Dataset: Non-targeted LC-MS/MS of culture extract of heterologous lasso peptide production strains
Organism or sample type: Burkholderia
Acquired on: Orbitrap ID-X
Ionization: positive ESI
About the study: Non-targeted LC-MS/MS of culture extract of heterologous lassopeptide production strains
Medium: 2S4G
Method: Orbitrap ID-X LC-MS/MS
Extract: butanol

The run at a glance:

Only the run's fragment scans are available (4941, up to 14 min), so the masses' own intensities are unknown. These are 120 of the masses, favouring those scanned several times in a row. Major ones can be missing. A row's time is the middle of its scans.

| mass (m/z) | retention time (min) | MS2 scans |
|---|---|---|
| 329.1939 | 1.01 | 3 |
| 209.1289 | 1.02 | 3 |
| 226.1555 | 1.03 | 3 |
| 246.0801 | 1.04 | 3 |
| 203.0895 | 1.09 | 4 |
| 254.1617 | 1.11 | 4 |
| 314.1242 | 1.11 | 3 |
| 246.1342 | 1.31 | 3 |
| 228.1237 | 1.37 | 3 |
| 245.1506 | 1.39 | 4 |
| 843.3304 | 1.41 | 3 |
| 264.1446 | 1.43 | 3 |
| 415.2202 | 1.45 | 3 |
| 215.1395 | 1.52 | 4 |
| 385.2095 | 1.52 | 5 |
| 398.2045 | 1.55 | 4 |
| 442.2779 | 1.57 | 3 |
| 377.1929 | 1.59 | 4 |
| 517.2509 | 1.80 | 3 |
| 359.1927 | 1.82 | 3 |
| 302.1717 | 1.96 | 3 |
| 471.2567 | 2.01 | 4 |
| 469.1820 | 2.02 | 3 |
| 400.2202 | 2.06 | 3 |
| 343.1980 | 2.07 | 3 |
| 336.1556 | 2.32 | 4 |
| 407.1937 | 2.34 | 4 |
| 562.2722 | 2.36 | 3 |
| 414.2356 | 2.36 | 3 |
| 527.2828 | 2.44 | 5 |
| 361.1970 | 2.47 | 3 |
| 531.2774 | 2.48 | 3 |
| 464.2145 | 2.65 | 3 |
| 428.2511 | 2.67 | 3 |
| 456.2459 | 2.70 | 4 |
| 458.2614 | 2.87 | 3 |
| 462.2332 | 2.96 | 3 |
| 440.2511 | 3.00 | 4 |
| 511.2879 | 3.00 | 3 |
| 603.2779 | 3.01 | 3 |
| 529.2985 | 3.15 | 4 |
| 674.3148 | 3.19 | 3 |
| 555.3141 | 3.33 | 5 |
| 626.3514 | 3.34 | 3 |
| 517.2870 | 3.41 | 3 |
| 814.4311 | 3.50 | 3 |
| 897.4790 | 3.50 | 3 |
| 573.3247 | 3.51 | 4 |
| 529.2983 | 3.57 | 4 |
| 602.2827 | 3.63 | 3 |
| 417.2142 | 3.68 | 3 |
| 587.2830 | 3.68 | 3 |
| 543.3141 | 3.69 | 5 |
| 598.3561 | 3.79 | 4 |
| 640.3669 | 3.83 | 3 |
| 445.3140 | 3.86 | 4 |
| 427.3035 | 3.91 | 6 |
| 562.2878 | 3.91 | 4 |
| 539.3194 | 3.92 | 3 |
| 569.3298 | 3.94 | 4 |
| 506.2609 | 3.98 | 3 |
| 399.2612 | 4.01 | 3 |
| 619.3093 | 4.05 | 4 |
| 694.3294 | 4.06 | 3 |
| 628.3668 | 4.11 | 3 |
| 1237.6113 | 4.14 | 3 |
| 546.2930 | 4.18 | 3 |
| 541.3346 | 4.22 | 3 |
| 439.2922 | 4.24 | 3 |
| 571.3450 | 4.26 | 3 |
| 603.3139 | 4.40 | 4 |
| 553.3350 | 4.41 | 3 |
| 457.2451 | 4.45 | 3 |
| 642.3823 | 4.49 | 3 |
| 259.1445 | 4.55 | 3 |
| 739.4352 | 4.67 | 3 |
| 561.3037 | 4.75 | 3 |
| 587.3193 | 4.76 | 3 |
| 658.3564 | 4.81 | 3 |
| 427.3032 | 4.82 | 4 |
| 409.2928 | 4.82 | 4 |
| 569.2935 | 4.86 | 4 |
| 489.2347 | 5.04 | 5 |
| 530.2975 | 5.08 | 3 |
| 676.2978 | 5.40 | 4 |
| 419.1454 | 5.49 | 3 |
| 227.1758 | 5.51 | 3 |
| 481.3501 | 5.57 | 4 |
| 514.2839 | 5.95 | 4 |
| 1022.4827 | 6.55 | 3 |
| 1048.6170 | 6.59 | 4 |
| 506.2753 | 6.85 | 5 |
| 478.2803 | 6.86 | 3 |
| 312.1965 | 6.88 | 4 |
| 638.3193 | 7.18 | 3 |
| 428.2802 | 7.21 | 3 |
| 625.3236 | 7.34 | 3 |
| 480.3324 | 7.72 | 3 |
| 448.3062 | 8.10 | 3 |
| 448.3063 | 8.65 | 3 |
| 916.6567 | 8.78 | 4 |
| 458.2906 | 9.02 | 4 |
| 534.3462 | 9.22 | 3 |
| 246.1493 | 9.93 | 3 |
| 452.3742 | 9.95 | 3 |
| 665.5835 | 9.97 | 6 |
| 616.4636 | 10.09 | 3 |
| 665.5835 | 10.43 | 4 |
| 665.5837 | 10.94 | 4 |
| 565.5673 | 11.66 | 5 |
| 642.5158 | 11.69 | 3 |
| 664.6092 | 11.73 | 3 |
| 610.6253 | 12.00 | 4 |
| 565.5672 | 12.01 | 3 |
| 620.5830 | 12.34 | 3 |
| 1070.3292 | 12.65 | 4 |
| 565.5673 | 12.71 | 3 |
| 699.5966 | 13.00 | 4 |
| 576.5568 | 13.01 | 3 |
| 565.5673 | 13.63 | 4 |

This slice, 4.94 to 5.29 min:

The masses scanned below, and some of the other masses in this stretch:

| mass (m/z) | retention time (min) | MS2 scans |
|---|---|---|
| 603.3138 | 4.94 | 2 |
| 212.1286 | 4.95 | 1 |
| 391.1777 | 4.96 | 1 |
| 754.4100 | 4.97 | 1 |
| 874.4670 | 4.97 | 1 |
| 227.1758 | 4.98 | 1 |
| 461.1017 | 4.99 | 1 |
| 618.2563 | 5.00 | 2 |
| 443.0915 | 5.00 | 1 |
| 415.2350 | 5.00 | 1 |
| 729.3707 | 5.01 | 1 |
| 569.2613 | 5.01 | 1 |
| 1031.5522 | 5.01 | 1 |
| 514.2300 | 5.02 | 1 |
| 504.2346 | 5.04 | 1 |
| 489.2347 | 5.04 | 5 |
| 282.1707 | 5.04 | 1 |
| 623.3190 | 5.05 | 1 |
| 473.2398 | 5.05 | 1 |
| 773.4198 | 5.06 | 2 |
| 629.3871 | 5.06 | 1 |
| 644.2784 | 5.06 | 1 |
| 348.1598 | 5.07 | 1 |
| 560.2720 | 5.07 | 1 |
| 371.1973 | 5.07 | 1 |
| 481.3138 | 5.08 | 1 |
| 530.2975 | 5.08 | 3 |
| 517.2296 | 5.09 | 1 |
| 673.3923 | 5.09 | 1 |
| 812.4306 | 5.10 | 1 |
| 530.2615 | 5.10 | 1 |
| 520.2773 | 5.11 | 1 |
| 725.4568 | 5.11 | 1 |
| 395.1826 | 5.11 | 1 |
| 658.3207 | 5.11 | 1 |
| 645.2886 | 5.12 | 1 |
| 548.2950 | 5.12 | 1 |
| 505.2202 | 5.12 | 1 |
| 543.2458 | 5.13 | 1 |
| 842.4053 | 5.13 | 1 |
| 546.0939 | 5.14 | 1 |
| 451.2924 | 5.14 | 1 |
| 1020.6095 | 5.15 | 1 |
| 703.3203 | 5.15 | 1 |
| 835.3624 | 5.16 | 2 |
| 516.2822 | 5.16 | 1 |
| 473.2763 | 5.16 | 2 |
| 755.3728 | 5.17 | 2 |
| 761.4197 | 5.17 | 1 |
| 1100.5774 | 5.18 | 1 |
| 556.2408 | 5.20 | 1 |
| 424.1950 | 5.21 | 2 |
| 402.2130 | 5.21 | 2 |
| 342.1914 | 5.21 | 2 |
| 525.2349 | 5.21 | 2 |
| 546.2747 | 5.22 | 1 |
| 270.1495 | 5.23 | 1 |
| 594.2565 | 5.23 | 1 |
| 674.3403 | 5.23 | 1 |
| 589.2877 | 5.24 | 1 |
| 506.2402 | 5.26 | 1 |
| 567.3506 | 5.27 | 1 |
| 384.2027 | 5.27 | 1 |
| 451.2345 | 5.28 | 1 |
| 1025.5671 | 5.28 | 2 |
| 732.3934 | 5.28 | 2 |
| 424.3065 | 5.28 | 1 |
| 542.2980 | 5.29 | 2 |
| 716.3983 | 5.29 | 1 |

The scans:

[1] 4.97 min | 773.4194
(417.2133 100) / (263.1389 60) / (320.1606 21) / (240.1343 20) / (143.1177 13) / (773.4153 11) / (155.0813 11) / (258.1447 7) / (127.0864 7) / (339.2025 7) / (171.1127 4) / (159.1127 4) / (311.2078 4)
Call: Ion C37H57N8O10+, likely [M+H]+ of C37H56N8O10; structure open. Likely class: Carboxylic acids and derivatives.
Peak formulas, by exact mass:
  m/z 127.0864 C6H11N2O+
  m/z 143.1177 C7H15N2O+
  m/z 155.0813 C7H11N2O2+
  m/z 171.1127 C8H15N2O2+
  m/z 240.1343 C11H18N3O3+
  m/z 258.1447 C11H20N3O4+
  m/z 263.1389 C14H19N2O3+
  m/z 320.1606 C16H22N3O4+
  m/z 773.4153 C37H57N8O10+ (precursor)

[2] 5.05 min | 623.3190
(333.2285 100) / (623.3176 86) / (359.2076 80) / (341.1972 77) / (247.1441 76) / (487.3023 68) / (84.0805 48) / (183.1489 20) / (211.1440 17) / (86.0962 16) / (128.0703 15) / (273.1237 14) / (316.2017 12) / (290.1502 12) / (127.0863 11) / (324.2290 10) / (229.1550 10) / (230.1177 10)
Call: Tentative formulas, best first: C31H47N2O11+ 0.13. Low-mass fragments fit 128.0703 C6H10NO2+, 86.0962 C5H12N+, 84.0805 C5H10N+. Commonly read as 86.0962 (leucine or isoleucine immonium), 84.0805 (lysine or pipecolate immonium), though other structures fit.

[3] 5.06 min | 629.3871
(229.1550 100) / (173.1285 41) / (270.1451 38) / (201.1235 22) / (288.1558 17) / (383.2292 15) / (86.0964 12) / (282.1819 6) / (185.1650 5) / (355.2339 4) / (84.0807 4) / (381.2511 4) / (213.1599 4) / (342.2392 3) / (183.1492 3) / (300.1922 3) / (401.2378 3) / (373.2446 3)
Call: Ion C29H53N6O9+, likely [M+H]+ of C29H52N6O9; structure open. Likely class: Carboxylic acids and derivatives.
Peak formulas, by exact mass:
  m/z 86.0964 C5H12N+
  m/z 173.1285 C8H17N2O2+
  m/z 185.1650 C10H21N2O+
  m/z 201.1235 C9H17N2O3+
  m/z 229.1550 C11H21N2O3+
  m/z 270.1451 C12H20N3O4+
  m/z 282.1819 C14H24N3O3+
  m/z 288.1558 C12H22N3O5+

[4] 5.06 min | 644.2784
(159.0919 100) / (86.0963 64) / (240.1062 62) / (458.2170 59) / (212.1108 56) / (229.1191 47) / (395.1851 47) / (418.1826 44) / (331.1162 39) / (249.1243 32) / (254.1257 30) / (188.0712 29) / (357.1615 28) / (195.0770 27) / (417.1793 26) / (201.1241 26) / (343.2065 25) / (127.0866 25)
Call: Low-mass fragments fit 159.0919 C10H11N2+, 127.0866 C6H11N2O+, 86.0963 C5H12N+. Commonly read as 159.0919 (tryptophan immonium), 86.0963 (leucine or isoleucine immonium), though other structures fit.

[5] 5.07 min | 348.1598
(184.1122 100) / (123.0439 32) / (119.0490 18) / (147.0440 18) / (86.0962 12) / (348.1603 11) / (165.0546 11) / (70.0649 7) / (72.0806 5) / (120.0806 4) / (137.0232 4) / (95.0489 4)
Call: Ion formula probably C22H22NO3+.
Peak formulas, by exact mass:
  m/z 70.0649 C4H8N+
  m/z 72.0806 C4H10N+
  m/z 86.0962 C5H12N+
  m/z 119.0490 C8H7O+
  m/z 120.0806 C8H10N+
  m/z 123.0439 C7H7O2+
  m/z 147.0440 C9H7O2+
  m/z 165.0546 C9H9O3+ (loss of C13H13N)
  m/z 184.1122 C13H14N+ (loss of C9H8O3)
  m/z 348.1603 C22H22NO3+ (precursor)
Chance of each structure for C22H21NO3 [M+H]+:
  2-(2-benzylanilino)-3-(4-hydroxyphenyl)propanoic acid, O=C(O)C(Cc1ccc(O)cc1)Nc1ccccc1Cc1ccccc1 (0.10)
  other (0.90)

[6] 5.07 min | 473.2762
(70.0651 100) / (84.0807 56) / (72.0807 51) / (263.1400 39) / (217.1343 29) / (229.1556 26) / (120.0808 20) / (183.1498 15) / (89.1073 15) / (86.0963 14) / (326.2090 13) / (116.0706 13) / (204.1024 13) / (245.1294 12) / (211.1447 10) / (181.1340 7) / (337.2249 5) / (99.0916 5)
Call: Ion C25H37N4O5+, likely [M+H]+ of C25H36N4O5; structure open. Likely class: Polypeptides. A better scan would help confirm this.
Peak formulas, by exact mass:
  m/z 70.0651 C4H8N+
  m/z 72.0807 C4H10N+
  m/z 84.0807 C5H10N+
  m/z 86.0963 C5H12N+
  m/z 89.1073 C4H13N2+
  m/z 99.0916 C5H11N2+
  m/z 116.0706 C5H10NO2+
  m/z 120.0808 C8H10N+
  m/z 181.1340 C10H17N2O+
  m/z 183.1498 C10H19N2O+
  m/z 204.1024 C12H14NO2+
  m/z 211.1447 C11H19N2O2+
  m/z 217.1343 C13H17N2O+
  m/z 229.1556 C11H21N2O3+
  m/z 245.1294 C14H17N2O2+
  m/z 263.1400 C14H19N2O3+
  m/z 326.2090 C18H30O5+•

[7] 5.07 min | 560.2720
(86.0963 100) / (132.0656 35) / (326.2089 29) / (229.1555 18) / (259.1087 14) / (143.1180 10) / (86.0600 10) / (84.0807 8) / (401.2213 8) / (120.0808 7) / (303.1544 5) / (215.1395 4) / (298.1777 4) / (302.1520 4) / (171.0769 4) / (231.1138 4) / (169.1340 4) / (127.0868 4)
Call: Tentative formulas, best first: C27H38N5O8+ 0.13. Low-mass fragments fit 143.1180 C7H15N2O+, 132.0656 C5H10NO3+, 120.0808 C8H10N+, 86.0963 C5H12N+, 86.0600 C4H8NO+, 84.0807 C5H10N+. Commonly read as 86.0963 (leucine or isoleucine immonium), though other structures fit.

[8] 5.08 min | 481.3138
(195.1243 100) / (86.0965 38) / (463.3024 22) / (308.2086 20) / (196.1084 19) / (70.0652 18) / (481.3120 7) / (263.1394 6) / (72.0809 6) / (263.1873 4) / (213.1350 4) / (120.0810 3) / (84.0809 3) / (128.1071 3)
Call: Ion formula probably C23H41N6O5+. This ion alone may not settle the call.
Peak formulas, by exact mass:
  m/z 70.0652 C4H8N+
  m/z 72.0809 C4H10N+
  m/z 86.0965 C5H12N+
  m/z 195.1243 C9H15N4O+
  m/z 196.1084 C9H14N3O2+
  m/z 263.1394 C14H19N2O3+
  m/z 263.1873 C14H23N4O+
  m/z 308.2086 C15H26N5O2+ (loss of C8H15NO3)
  m/z 463.3024 C23H39N6O4+ (loss of H2O)
  m/z 481.3120 C23H41N6O5+ (precursor)

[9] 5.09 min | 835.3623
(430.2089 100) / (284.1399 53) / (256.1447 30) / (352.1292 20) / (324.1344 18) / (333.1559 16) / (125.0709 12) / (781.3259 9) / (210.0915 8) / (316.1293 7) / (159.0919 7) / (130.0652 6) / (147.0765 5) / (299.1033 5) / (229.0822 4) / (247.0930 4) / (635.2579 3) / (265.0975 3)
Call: Low-mass fragments fit 159.0919 C10H11N2+, 130.0652 C9H8N+, 125.0709 C6H9N2O+.

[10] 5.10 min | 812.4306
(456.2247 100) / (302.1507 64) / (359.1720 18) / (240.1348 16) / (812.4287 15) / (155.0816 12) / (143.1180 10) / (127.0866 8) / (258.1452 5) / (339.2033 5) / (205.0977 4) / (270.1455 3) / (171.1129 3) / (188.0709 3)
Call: Low-mass fragments fit 155.0816 C7H11N2O2+, 143.1180 C7H15N2O+, 127.0866 C6H11N2O+.

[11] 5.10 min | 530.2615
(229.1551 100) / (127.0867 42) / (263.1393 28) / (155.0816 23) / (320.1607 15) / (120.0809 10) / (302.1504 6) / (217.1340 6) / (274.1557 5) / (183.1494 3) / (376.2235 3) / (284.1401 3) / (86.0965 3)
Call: Ion formula probably C26H36N5O7+.
Peak formulas, by exact mass:
  m/z 120.0809 C8H10N+
  m/z 127.0867 C6H11N2O+
  m/z 155.0816 C7H11N2O2+
  m/z 217.1340 C13H17N2O+
  m/z 229.1551 C11H21N2O3+
  m/z 263.1393 C14H19N2O3+
  m/z 274.1557 C15H20N3O2+
  m/z 302.1504 C16H20N3O3+
  m/z 320.1607 C16H22N3O4+

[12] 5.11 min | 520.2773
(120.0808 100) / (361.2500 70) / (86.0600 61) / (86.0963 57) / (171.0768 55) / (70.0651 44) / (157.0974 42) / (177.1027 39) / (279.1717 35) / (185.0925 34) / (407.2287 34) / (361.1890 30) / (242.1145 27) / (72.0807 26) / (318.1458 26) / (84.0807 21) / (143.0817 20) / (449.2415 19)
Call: Ion formula probably C25H38N5O7+.
Peak formulas, by exact mass:
  m/z 70.0651 C4H8N+
  m/z 72.0807 C4H10N+
  m/z 84.0807 C5H10N+
  m/z 86.0600 C4H8NO+
  m/z 86.0963 C5H12N+
  m/z 120.0808 C8H10N+
  m/z 143.0817 C6H11N2O2+
  m/z 157.0974 C7H13N2O2+
  m/z 171.0768 C7H11N2O3+
  m/z 177.1027 C10H13N2O+
  m/z 185.0925 C8H13N2O3+
  m/z 242.1145 C10H16N3O4+
  m/z 318.1458 C16H20N3O4+
  m/z 361.1890 C20H27NO5+•
  m/z 361.2500 C21H33N2O3+ (loss of C4H5N3O4)
  m/z 407.2287 C20H31N4O5+ (loss of C5H7NO2)

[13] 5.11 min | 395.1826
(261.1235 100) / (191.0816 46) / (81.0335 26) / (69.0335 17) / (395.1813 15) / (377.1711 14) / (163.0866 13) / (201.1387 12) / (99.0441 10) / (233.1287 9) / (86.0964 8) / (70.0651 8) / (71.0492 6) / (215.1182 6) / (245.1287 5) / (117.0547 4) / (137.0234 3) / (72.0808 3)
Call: Tentative formulas, best first: C19H27N2O7+ 0.50. Mass differences fit H2O to 377.1711. Low-mass fragments fit 99.0441 C5H7O2+, 86.0964 C5H12N+, 81.0335 C5H5O+, 71.0492 C4H7O+, 70.0651 C4H8N+, 69.0335 C4H5O+.

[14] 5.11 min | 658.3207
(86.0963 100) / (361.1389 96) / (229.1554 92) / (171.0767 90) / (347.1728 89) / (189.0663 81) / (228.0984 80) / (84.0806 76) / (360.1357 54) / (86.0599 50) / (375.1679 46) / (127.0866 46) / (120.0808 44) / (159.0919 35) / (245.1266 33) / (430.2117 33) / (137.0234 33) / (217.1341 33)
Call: Ion C31H44N7O9+, likely [M+H]+ of C31H43N7O9; structure open. Likely class: Carboxylic acids and derivatives. A better scan would help confirm this.
Peak formulas, by exact mass:
  m/z 84.0806 C5H10N+
  m/z 86.0599 C4H8NO+
  m/z 86.0963 C5H12N+
  m/z 120.0808 C8H10N+
  m/z 127.0866 C6H11N2O+
  m/z 137.0234 C7H5O3+
  m/z 159.0919 C10H11N2+
  m/z 171.0767 C7H11N2O3+
  m/z 189.0663 C10H9N2O2+
  m/z 217.1341 C13H17N2O+
  m/z 229.1554 C11H21N2O3+
  m/z 361.1389 C18H21N2O6+

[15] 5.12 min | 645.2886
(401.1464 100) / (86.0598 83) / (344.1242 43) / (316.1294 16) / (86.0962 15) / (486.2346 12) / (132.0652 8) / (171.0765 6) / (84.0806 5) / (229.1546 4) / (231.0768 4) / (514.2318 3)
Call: Tentative formulas, best first: C30H41N6O10+ 0.11. Low-mass fragments fit 171.0765 C7H11N2O3+, 132.0652 C5H10NO3+, 86.0962 C5H12N+, 86.0598 C4H8NO+, 84.0806 C5H10N+.

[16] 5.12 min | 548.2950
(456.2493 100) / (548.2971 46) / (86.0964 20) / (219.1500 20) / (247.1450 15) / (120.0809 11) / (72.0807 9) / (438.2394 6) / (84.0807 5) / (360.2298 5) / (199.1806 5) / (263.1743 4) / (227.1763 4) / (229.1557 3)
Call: Low-mass fragments fit 120.0809 C8H10N+, 86.0964 C5H12N+, 84.0807 C5H10N+, 72.0807 C4H10N+. Commonly read as 86.0964 (leucine or isoleucine immonium), though other structures fit.

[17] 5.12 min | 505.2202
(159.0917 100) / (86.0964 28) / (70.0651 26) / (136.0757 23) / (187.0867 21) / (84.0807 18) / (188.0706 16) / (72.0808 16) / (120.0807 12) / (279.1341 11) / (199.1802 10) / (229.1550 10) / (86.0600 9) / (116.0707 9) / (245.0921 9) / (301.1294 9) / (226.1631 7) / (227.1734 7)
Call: Tentative formulas, best first: C26H29N6O5+ 0.21. Low-mass fragments fit 159.0917 C10H11N2+, 136.0757 C8H10NO+, 120.0807 C8H10N+, 116.0707 C5H10NO2+, 86.0964 C5H12N+, 86.0600 C4H8NO+, 84.0807 C5H10N+, 72.0808 C4H10N+, 70.0651 C4H8N+. Commonly read as 159.0917 (tryptophan immonium), 136.0757 (tyrosine immonium), 86.0964 (leucine or isoleucine immonium), though other structures fit.

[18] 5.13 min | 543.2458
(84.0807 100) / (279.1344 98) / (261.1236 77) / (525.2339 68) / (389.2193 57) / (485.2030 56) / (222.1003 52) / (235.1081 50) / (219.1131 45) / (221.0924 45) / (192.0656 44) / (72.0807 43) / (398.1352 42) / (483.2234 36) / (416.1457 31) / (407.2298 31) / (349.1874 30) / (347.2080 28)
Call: Tentative formulas, best first: C27H35N4O8+ 0.59. The first would be C27H34N4O8 as [M+H]+. If C27H35N4O8+: assigned ions: 525.2339 C27H33N4O7+, 485.2030 C24H29N4O7+, 483.2234 C25H31N4O6+, 416.1457 C20H22N3O7+, 407.2298 C20H31N4O5+, 398.1352 C20H20N3O6+, 389.2193 C20H29N4O4+, 349.1874 C17H25N4O4+, 279.1344 C14H19N2O4+, 261.1236 C14H17N2O3+, 235.1081 C12H15N2O3+, 221.0924 C11H13N2O3+, 219.1131 C12H15N2O2+, 192.0656 C10H10NO3+, 84.0807 C5H10N+, 72.0807 C4H10N+. Mass differences fit H2O to 525.2339, C2H4O2 to 483.2234.

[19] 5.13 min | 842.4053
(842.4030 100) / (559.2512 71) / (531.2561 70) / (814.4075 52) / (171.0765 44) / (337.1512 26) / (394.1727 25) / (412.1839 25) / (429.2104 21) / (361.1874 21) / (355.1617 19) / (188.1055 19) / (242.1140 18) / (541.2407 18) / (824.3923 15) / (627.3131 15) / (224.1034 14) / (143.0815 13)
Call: Mass differences fit H2O to 824.3923. Low-mass fragments fit 171.0765 C7H11N2O3+, 143.0815 C6H11N2O2+.

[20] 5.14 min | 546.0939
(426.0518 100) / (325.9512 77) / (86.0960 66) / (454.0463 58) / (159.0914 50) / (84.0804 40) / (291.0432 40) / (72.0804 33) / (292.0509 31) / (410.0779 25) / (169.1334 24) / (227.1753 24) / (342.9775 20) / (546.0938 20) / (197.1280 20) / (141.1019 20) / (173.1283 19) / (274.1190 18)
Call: Low-mass fragments fit 173.1283 C8H17N2O2+, 169.1334 C9H17N2O+, 159.0914 C10H11N2+, 86.0960 C5H12N+, 84.0804 C5H10N+, 72.0804 C4H10N+. Commonly read as 159.0914 (tryptophan immonium), 86.0960 (leucine or isoleucine immonium), 84.0804 (lysine or pipecolate immonium), though other structures fit.

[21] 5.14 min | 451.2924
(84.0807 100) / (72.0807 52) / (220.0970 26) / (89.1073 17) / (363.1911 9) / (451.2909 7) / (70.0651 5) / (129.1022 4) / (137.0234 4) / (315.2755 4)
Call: Tentative formulas, best first: C23H39N4O5+ 0.49. Low-mass fragments fit 89.1073 C4H13N2+, 84.0807 C5H10N+, 72.0807 C4H10N+, 70.0651 C4H8N+. Commonly read as 84.0807 (lysine or pipecolate immonium), though other structures fit.

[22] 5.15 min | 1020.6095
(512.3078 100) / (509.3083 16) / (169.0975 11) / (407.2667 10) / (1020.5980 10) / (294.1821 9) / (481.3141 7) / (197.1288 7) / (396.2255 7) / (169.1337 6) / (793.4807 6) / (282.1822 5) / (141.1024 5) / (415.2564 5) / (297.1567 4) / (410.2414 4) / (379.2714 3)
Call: Low-mass fragments fit 169.1337 C9H17N2O+, 169.0975 C8H13N2O2+, 141.1024 C7H13N2O+.

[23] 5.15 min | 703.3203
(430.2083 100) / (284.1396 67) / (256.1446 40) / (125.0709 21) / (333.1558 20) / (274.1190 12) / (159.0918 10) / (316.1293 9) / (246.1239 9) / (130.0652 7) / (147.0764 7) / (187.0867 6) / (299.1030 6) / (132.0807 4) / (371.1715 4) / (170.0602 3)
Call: Likely NC(=O)CCC(NC(=O)C(Cc1c[nH]c2ccccc12)NC(=O)C1CCCN1C(=O)C(Cc1c[nH]c2ccccc12)NC(=O)C(N)CO)C(=O)O or a close isomer (C35H42N8O8, [M+H]+). Likely class: Polypeptides.
Peak formulas, by exact mass:
  m/z 125.0709 C6H9N2O+
  m/z 130.0652 C9H8N+
  m/z 147.0764 C5H11N2O3+
  m/z 159.0918 C10H11N2+
  m/z 187.0867 C11H11N2O+
  m/z 246.1239 C13H16N3O2+
  m/z 256.1446 C15H18N3O+
  m/z 274.1190 C14H16N3O3+
  m/z 284.1396 C16H18N3O2+
  m/z 316.1293 C16H18N3O4+
  m/z 430.2083 C21H28N5O5+

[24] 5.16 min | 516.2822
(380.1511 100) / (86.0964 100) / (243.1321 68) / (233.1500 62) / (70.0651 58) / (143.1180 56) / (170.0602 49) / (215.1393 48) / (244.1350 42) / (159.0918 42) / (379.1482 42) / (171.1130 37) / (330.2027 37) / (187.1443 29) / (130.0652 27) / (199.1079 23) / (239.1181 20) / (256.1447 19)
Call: Ion formula probably C26H38N5O6+.
Peak formulas, by exact mass:
  m/z 70.0651 C4H8N+
  m/z 86.0964 C5H12N+
  m/z 130.0652 C9H8N+
  m/z 143.1180 C7H15N2O+
  m/z 159.0918 C10H11N2+
  m/z 170.0602 C11H8NO+
  m/z 171.1130 C8H15N2O2+
  m/z 187.1443 C9H19N2O2+
  m/z 199.1079 C9H15N2O3+
  m/z 215.1393 C10H19N2O3+
  m/z 233.1500 C10H21N2O4+
  m/z 239.1181 C15H15N2O+
  m/z 243.1321 C9H17N5O3+•
  m/z 256.1447 C15H18N3O+
  m/z 330.2027 C15H28N3O5+ (loss of C11H10N2O)
  m/z 379.1482 C16H21N5O6+•

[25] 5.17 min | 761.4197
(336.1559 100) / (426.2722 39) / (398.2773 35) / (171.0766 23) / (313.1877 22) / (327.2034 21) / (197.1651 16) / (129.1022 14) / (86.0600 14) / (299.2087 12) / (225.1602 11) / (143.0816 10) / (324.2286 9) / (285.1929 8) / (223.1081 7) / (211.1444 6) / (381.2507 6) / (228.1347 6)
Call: Low-mass fragments fit 171.0766 C7H11N2O3+, 143.0816 C6H11N2O2+, 129.1022 C6H13N2O+, 86.0600 C4H8NO+.

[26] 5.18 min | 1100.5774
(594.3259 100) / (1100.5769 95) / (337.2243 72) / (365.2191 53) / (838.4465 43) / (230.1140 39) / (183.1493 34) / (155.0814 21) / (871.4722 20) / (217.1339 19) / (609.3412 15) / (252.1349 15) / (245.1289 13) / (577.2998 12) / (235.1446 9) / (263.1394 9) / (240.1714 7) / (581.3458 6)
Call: Ion formula C55H78N11O13+; adduct and structure open. Likely class: Carboxylic acids and derivatives.
Peak formulas, by exact mass:
  m/z 155.0814 C7H11N2O2+
  m/z 183.1493 C10H19N2O+
  m/z 217.1339 C13H17N2O+
  m/z 230.1140 C9H16N3O4+
  m/z 235.1446 C13H19N2O2+
  m/z 240.1714 C12H22N3O2+
  m/z 245.1289 C14H17N2O2+
  m/z 252.1349 C12H18N3O3+
  m/z 263.1394 C14H19N2O3+
  m/z 337.2243 C17H29N4O3+
  m/z 1100.5769 C55H78N11O13+ (precursor)

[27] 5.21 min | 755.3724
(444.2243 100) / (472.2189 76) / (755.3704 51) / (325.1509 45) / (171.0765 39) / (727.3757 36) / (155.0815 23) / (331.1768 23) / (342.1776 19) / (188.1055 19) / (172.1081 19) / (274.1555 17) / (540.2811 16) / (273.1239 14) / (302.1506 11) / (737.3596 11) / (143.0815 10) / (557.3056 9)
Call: Mass differences fit H2O to 737.3596, CO to 727.3757. Low-mass fragments fit 172.1081 C7H14N3O2+, 171.0765 C7H11N2O3+, 155.0815 C7H11N2O2+, 143.0815 C6H11N2O2+.

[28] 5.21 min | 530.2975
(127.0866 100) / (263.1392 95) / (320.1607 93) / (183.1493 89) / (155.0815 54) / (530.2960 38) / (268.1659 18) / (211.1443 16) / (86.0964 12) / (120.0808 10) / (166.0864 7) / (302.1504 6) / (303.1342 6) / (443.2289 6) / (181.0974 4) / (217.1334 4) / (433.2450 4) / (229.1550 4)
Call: Ion C27H40N5O6+, likely [M+H]+ of C27H39N5O6; structure open. Likely class: Polypeptides.
Peak formulas, by exact mass:
  m/z 86.0964 C5H12N+
  m/z 120.0808 C8H10N+
  m/z 127.0866 C6H11N2O+
  m/z 155.0815 C7H11N2O2+
  m/z 166.0864 C9H12NO2+
  m/z 183.1493 C10H19N2O+
  m/z 211.1443 C11H19N2O2+
  m/z 263.1392 C14H19N2O3+
  m/z 268.1659 C13H22N3O3+
  m/z 302.1504 C16H20N3O3+
  m/z 303.1342 C16H19N2O4+
  m/z 320.1607 C16H22N3O4+
  m/z 443.2289 C23H31N4O5+ (loss of C4H9NO)
  m/z 530.2960 C27H40N5O6+ (precursor)
Chance of each structure for C27H39N5O6 [M+H]+:
  CCC(C)C(NC(=O)C1CCCN1)C(=O)NCC(=O)N1CCCC1C(=O)NC(Cc1ccccc1)C(=O)O (in silico) (0.09)
  CC(C)CC(NC(=O)C1CCCN1)C(=O)NCC(=O)N1CCCC1C(=O)NC(Cc1ccccc1)C(=O)O (in silico) (0.05)
  other (0.86)

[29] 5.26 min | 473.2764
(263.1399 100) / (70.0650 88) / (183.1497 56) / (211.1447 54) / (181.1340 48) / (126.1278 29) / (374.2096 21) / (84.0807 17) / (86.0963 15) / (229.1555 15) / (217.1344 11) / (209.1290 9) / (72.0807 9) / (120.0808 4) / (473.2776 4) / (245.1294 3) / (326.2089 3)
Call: Ion C25H37N4O5+, likely [M+H]+ of C25H36N4O5; structure open. Likely class: Polypeptides.
Peak formulas, by exact mass:
  m/z 70.0650 C4H8N+
  m/z 72.0807 C4H10N+
  m/z 84.0807 C5H10N+
  m/z 86.0963 C5H12N+
  m/z 120.0808 C8H10N+
  m/z 126.1278 C8H16N+
  m/z 181.1340 C10H17N2O+
  m/z 183.1497 C10H19N2O+
  m/z 209.1290 C11H17N2O2+
  m/z 211.1447 C11H19N2O2+
  m/z 217.1344 C13H17N2O+
  m/z 229.1555 C11H21N2O3+
  m/z 263.1399 C14H19N2O3+
  m/z 473.2776 C25H37N4O5+ (precursor)
Chance of each structure for C25H36N4O5 [M+H]+:
  CCC(C)C(N)C(=O)N1CCCC1C(=O)N1CCCC1C(=O)NC(Cc1ccccc1)C(=O)O (in silico) (0.12)
  CC(C)CC(N)C(=O)N1CCCC1C(=O)N1CCCC1C(=O)NC(Cc1ccccc1)C(=O)O (in silico) (0.06)
  other (0.82)

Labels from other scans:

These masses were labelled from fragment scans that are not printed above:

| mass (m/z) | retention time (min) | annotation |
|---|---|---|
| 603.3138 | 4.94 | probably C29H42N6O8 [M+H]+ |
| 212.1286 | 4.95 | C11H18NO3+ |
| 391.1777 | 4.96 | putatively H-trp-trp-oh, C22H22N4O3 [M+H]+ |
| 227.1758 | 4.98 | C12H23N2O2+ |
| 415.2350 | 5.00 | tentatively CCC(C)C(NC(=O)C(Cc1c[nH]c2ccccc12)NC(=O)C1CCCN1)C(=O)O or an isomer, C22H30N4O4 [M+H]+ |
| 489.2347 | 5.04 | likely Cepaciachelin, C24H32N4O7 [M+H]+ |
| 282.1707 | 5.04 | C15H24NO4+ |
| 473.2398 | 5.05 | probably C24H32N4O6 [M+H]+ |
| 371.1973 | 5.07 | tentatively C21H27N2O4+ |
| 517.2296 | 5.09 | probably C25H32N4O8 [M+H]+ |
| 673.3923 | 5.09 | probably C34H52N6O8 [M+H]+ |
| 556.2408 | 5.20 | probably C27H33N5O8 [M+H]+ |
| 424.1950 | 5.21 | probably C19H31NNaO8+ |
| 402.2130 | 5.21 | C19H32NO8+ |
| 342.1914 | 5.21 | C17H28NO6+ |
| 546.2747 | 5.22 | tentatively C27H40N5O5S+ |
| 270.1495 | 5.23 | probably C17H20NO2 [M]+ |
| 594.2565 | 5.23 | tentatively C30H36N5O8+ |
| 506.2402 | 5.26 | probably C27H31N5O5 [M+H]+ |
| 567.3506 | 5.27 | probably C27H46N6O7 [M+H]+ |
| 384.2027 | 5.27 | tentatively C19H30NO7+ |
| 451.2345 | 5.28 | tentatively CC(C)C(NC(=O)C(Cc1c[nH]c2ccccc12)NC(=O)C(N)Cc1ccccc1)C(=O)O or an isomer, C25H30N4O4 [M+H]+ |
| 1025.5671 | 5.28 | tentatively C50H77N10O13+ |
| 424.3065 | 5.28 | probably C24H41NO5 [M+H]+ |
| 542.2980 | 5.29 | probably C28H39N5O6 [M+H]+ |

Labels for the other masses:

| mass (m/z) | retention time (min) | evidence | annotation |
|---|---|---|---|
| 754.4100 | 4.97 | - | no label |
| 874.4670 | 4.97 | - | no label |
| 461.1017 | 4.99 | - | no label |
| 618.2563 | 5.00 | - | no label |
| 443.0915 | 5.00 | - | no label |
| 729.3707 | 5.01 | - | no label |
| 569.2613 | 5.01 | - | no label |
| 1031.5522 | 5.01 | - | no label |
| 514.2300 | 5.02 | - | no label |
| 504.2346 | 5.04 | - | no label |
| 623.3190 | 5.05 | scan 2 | no label |
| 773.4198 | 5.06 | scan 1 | probably C37H56N8O10 [M+H]+ |
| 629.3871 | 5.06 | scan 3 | probably C29H52N6O9 [M+H]+ |
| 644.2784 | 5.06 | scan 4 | no label |
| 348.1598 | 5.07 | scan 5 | tentatively C22H22NO3+ |
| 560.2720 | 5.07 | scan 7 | no label |
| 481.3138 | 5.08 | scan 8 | tentatively C23H41N6O5+ |
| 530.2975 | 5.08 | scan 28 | probably C27H39N5O6 [M+H]+ |
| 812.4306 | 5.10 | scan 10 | no label |
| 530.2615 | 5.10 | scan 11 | tentatively C26H36N5O7+ |
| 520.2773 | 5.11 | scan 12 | tentatively C25H38N5O7+ |
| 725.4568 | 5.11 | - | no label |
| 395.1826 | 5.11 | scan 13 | no label |
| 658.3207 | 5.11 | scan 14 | probably C31H43N7O9 [M+H]+ |
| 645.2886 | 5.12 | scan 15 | no label |
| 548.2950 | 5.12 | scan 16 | no label |
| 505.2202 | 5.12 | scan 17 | no label |
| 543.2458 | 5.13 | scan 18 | no label |
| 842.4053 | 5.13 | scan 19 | no label |
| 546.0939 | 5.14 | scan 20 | no label |
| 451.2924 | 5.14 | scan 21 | no label |
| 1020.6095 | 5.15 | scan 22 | no label |
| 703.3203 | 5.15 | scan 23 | likely NC(=O)CCC(NC(=O)C(Cc1c[nH]c2ccccc12)NC(=O)C1CCCN1C(=O)C(Cc1c[nH]c2ccccc12)NC(=O)C(N)CO)C(=O)O or an isomer, C35H42N8O8 [M+H]+ |
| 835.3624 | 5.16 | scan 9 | no label |
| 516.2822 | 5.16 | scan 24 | tentatively C26H38N5O6+ |
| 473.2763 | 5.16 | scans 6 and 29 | probably C25H36N4O5 [M+H]+ |
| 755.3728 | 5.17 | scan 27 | no label |
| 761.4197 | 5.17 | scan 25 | no label |
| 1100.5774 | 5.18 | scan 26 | C55H78N11O13+ |
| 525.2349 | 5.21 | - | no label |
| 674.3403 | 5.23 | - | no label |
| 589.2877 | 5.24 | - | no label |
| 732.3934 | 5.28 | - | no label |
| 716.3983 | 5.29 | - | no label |